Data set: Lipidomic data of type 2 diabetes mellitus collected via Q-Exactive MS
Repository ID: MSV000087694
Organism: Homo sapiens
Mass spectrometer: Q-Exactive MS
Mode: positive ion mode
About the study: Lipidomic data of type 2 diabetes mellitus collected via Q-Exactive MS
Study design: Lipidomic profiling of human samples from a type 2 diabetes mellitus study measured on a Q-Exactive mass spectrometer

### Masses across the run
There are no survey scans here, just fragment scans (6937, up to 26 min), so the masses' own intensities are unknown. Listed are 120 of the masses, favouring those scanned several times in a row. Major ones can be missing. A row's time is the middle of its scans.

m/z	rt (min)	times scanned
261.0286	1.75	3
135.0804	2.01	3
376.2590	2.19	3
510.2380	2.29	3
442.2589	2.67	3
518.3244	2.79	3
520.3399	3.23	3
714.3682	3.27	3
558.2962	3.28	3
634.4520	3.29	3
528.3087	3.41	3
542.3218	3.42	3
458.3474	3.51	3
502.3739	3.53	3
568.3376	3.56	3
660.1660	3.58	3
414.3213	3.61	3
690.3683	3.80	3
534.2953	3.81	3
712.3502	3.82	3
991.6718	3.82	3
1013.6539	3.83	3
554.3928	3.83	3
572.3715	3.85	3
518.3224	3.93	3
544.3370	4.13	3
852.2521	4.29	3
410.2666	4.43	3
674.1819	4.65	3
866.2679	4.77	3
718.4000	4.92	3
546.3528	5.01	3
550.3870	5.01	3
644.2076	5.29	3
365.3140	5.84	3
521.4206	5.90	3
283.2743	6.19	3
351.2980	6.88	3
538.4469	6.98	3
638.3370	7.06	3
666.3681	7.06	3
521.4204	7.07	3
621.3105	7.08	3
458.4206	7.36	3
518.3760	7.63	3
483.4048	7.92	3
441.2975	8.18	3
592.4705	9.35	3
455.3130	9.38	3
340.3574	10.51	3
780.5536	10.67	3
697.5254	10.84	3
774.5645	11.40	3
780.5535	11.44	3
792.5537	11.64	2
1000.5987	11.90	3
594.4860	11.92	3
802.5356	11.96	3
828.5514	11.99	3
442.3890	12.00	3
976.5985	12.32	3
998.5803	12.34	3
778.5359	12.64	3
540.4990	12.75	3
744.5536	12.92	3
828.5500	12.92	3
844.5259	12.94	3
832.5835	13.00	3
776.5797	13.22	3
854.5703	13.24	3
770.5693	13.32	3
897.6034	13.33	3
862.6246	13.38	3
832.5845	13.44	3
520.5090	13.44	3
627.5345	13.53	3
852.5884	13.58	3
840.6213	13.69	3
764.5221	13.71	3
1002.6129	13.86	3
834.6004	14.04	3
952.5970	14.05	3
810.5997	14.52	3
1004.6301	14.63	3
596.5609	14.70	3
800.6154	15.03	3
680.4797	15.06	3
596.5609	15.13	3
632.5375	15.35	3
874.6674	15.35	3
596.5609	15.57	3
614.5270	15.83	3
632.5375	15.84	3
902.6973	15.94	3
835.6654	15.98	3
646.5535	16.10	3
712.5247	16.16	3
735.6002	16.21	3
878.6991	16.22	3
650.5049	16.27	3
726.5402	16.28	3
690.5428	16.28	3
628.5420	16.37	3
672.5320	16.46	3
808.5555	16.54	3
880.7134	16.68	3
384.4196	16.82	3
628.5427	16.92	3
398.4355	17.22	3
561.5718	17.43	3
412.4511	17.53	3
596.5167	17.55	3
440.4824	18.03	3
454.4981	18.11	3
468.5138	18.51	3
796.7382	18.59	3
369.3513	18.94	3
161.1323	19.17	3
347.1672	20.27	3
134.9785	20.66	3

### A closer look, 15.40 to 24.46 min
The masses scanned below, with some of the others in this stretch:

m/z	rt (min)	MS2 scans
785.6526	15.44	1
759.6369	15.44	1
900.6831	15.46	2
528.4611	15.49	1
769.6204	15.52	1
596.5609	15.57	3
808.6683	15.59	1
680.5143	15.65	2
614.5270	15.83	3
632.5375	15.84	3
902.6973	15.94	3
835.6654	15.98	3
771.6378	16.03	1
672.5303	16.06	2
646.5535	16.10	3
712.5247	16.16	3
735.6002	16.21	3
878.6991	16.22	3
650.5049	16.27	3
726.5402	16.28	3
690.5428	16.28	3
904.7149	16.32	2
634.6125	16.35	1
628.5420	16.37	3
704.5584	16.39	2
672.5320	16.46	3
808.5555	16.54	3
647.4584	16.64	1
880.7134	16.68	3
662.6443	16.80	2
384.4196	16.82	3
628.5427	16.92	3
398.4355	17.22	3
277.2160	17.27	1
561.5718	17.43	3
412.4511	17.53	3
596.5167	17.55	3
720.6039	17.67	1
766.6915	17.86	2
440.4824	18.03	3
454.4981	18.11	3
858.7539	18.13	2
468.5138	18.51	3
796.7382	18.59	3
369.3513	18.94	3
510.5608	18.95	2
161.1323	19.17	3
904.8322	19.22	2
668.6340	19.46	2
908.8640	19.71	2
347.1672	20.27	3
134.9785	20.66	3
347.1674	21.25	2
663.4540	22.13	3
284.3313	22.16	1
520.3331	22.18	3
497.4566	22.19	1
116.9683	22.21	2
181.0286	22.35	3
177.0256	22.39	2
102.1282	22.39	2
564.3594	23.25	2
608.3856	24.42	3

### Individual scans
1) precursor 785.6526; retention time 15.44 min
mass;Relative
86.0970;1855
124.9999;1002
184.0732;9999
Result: Level 3: SM 40:2;O2 | C45H89N2O6P | [M+H]+.
Peaks:
- 184.0732 C5H15NO4P+
- 124.9999 C2H6O4P+
- 86.0970 C5H12N+

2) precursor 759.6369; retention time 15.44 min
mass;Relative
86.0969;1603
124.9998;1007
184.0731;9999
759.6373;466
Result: sphingomyelin; SM 38:1;O2; C43H87N2O6P; [M+H]+.
Peaks:
- 759.6373 C43H88N2O6P+ precursor
- 184.0731 C5H15NO4P+
- 124.9998 C2H6O4P+
- 86.0969 C5H12N+

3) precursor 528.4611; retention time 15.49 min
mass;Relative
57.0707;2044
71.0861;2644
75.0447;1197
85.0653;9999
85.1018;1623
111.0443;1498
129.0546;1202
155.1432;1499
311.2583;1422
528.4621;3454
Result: Tentative composition C31H62NO5+.
Peaks:
- 528.4621 C31H62NO5+ precursor
- 311.2583 C19H35O3+
- 155.1432 C10H19O+
- 129.0546 C6H9O3+
- 111.0443 C6H7O2+
- 85.1018 C6H13+
- 85.0653 C5H9O+
- 75.0447 C3H7O2+
- 71.0861 C5H11+
- 57.0707 C4H9+

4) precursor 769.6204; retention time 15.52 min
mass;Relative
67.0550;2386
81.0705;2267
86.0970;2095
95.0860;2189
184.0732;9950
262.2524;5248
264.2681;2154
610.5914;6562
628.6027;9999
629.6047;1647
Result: The ion is C44H86N2O6P+.

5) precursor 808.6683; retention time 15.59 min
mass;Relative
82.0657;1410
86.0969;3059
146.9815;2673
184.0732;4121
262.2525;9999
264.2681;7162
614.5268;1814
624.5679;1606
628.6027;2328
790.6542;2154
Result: hexosylceramide; HexCer 42:3;O2; C48H89NO8; [M+H]+.
Peaks:
- 614.5268 C40H70O4+•
- 82.0657 C5H8N+

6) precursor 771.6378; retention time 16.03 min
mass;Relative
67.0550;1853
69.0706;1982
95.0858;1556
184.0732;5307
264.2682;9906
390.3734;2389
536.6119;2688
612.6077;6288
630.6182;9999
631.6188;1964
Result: The ion is C44H88N2O6P+. Likely class: Organic phosphoric acids and derivatives.
Peaks:
- 630.6182 C42H80NO2+
- 390.3734 C26H48NO+
- 184.0732 C5H15NO4P+
- 95.0858 C7H11+
- 69.0706 C5H9+
- 67.0550 C5H7+

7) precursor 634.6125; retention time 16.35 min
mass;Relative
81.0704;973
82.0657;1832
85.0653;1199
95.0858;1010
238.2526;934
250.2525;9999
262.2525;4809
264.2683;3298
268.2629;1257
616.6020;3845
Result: Level 3: Cer 41:2;O2 | C41H79NO3 | [M+H]+.
Peaks:
- 95.0858 C7H11+
- 85.0653 C5H9O+
- 82.0657 C5H8N+
- 81.0704 C6H9+

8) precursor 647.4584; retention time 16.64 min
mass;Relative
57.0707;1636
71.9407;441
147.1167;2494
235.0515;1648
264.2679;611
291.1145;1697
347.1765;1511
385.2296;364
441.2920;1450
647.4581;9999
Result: Likely formula C42H63O3P ([M+H]+, ion C42H64O3P+). Likely class: Benzene and substituted derivatives.
Peaks:
- 647.4581 C42H64O3P+ precursor
- 291.1145 C16H20O3P+
- 147.1167 C11H15+
- 57.0707 C4H9+

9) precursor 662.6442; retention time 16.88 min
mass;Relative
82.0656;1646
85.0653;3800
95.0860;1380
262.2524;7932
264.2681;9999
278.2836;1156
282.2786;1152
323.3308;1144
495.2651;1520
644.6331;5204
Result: Fragments are those of a ceramide. Mass fits Cer 43:2;O2, C43H83NO3, as [M+H]+. Only the total of carbons and double bonds is known.
Peaks:
- 323.3308 C22H43O+
- 95.0860 C7H11+
- 85.0653 C5H9O+
- 82.0656 C5H8N+

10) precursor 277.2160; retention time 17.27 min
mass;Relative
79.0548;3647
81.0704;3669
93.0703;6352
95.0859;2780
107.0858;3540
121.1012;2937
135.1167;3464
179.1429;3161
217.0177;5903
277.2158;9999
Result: The ion is C18H29O2+.
Peaks:
- 277.2158 C18H29O2+ precursor
- 179.1429 C12H19O+
- 135.1167 C10H15+
- 121.1012 C9H13+
- 107.0858 C8H11+
- 95.0859 C7H11+
- 93.0703 C7H9+
- 81.0704 C6H9+
- 79.0548 C6H7+

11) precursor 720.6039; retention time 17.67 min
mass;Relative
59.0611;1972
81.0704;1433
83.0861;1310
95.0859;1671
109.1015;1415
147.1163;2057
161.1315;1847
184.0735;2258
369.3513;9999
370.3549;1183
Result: By mass alone: 109.1015 C8H13+, 95.0859 C7H11+, 83.0861 C6H11+, 81.0704 C6H9+. No formula scored well. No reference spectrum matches.

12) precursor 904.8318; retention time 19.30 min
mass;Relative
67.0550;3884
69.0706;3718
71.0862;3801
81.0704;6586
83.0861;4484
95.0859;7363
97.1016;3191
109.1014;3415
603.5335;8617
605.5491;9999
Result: The ion is C57H110NO6+. Likely class: Glycerolipids.
Peaks:
- 109.1014 C8H13+
- 97.1016 C7H13+
- 95.0859 C7H11+
- 83.0861 C6H11+
- 81.0704 C6H9+
- 71.0862 C5H11+
- 69.0706 C5H9+
- 67.0550 C5H7+

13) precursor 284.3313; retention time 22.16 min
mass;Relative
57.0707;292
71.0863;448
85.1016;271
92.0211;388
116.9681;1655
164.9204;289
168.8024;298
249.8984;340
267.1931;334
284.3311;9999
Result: Tentative composition C19H42N+. A better scan would help confirm this.

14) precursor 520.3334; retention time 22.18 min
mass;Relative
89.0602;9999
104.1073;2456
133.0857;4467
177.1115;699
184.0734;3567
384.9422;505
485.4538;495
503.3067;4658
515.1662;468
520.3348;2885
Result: By mass alone: 104.1073 C5H14NO+, 89.0602 C4H9O2+. Possible markers: 104.1073 (choline), 89.0602 (polyethylene glycol unit). No formula scored well. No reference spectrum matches.

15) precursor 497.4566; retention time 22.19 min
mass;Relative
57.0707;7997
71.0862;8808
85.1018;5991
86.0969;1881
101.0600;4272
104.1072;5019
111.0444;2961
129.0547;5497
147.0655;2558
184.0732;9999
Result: By mass alone: 147.0655 C6H11O4+, 129.0547 C6H9O3+, 111.0444 C6H7O2+, 104.1072 C5H14NO+, 101.0600 C5H9O2+, 86.0969 C5H12N+, 85.1018 C6H13+, 71.0862 C5H11+. Possible markers: 104.1072 (choline). No formula scored well. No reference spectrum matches.

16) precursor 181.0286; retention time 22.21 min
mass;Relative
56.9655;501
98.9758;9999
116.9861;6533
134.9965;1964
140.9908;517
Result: Reads as calcium adduct ion (CaC6H9N2O2+).

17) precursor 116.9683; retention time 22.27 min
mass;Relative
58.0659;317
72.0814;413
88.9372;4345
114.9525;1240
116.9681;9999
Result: Likely inorganic or metal-containing ion.

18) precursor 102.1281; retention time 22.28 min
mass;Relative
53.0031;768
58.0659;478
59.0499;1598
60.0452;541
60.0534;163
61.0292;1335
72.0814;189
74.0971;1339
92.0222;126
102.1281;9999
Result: Tentative composition C6H16N+.

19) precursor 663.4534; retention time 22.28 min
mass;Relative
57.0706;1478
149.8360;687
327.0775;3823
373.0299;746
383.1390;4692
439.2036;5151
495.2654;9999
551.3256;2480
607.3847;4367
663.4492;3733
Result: Tentative composition C42H64O4P+. The call may need more than this one scan.

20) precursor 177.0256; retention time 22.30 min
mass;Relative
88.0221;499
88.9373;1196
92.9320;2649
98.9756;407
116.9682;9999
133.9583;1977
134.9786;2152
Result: Likely inorganic or metal-containing ion.

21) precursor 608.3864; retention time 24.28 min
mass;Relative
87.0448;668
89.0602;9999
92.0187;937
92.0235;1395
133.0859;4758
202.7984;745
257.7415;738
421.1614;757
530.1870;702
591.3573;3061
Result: [M+NH4]+ of C26H54O14, probably HO-PEG13-OH, OCCOCCOCCOCCOCCOCCOCCOCCOCCOCCOCCOCCOCCO. A better scan would help confirm this.
Structure candidates for C26H54O14 [M+NH4]+, most likely first:
- HO-PEG13-OH, OCCOCCOCCOCCOCCOCCOCCOCCOCCOCCOCCOCCOCCO (0.80)
- other (0.20)
Peaks:
- 133.0859 C6H13O3+ (piece *CCOCCOCCO)
- 89.0602 C4H9O2+ (piece *CCOCCO)
- 87.0448 C4H7O2+

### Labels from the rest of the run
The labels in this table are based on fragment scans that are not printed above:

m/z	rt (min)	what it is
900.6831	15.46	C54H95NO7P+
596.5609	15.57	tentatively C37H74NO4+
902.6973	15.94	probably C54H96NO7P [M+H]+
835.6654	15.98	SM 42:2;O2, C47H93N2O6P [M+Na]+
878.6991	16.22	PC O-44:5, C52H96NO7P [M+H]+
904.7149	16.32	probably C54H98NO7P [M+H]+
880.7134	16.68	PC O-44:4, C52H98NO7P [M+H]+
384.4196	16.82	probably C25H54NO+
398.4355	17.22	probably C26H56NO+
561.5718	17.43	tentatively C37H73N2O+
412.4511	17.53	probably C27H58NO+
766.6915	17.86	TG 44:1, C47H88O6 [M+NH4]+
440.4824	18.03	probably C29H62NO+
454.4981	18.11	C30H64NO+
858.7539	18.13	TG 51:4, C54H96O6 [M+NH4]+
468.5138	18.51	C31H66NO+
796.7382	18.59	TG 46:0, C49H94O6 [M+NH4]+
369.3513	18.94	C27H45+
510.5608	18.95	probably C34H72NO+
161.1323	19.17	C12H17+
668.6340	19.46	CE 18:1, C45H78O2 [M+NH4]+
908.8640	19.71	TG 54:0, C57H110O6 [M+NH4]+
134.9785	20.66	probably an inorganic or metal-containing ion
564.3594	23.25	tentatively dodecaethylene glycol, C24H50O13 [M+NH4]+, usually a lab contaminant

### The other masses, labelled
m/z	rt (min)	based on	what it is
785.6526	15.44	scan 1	SM 40:2;O2, C45H89N2O6P [M+H]+
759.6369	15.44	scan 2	SM 38:1;O2, C43H87N2O6P [M+H]+
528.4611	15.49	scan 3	tentatively C31H62NO5+
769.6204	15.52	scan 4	probably C44H86N2O6P+
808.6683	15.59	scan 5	HexCer 42:3;O2, C48H89NO8 [M+H]+
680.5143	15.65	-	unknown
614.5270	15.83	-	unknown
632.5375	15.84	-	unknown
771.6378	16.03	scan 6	C44H88N2O6P+
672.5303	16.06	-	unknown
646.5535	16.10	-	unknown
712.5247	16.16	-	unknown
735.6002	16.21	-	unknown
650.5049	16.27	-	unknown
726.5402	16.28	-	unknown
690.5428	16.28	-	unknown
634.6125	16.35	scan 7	Cer 41:2;O2, C41H79NO3 [M+H]+
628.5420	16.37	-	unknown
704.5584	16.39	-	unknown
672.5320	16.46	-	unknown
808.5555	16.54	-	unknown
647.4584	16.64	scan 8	probably C42H63O3P [M+H]+
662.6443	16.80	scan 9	Cer 43:2;O2, C43H83NO3 [M+H]+
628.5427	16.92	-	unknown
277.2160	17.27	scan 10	C18H29O2+
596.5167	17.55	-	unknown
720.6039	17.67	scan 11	unknown
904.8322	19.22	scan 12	C57H110NO6+
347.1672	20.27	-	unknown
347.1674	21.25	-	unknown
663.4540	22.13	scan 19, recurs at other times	tentatively C42H64O4P+ (perhaps background, or a peak's tail)
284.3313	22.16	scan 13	tentatively C19H42N+
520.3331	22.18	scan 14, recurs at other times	unknown (perhaps background, or a peak's tail)
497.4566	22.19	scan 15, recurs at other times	unknown (perhaps background, or a peak's tail)
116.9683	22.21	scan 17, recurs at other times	probably an inorganic or metal-containing ion (perhaps background, or a peak's tail)
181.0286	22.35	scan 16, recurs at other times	probably a calcium adduct ion (perhaps background, or a peak's tail)
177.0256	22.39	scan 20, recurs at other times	probably an inorganic or metal-containing ion (perhaps background, or a peak's tail)
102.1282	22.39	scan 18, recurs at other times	tentatively C6H16N+ (perhaps background, or a peak's tail)
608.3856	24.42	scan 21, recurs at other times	likely HO-PEG13-OH, C26H54O14 [M+NH4]+, usually a lab contaminant (perhaps background, or a peak's tail)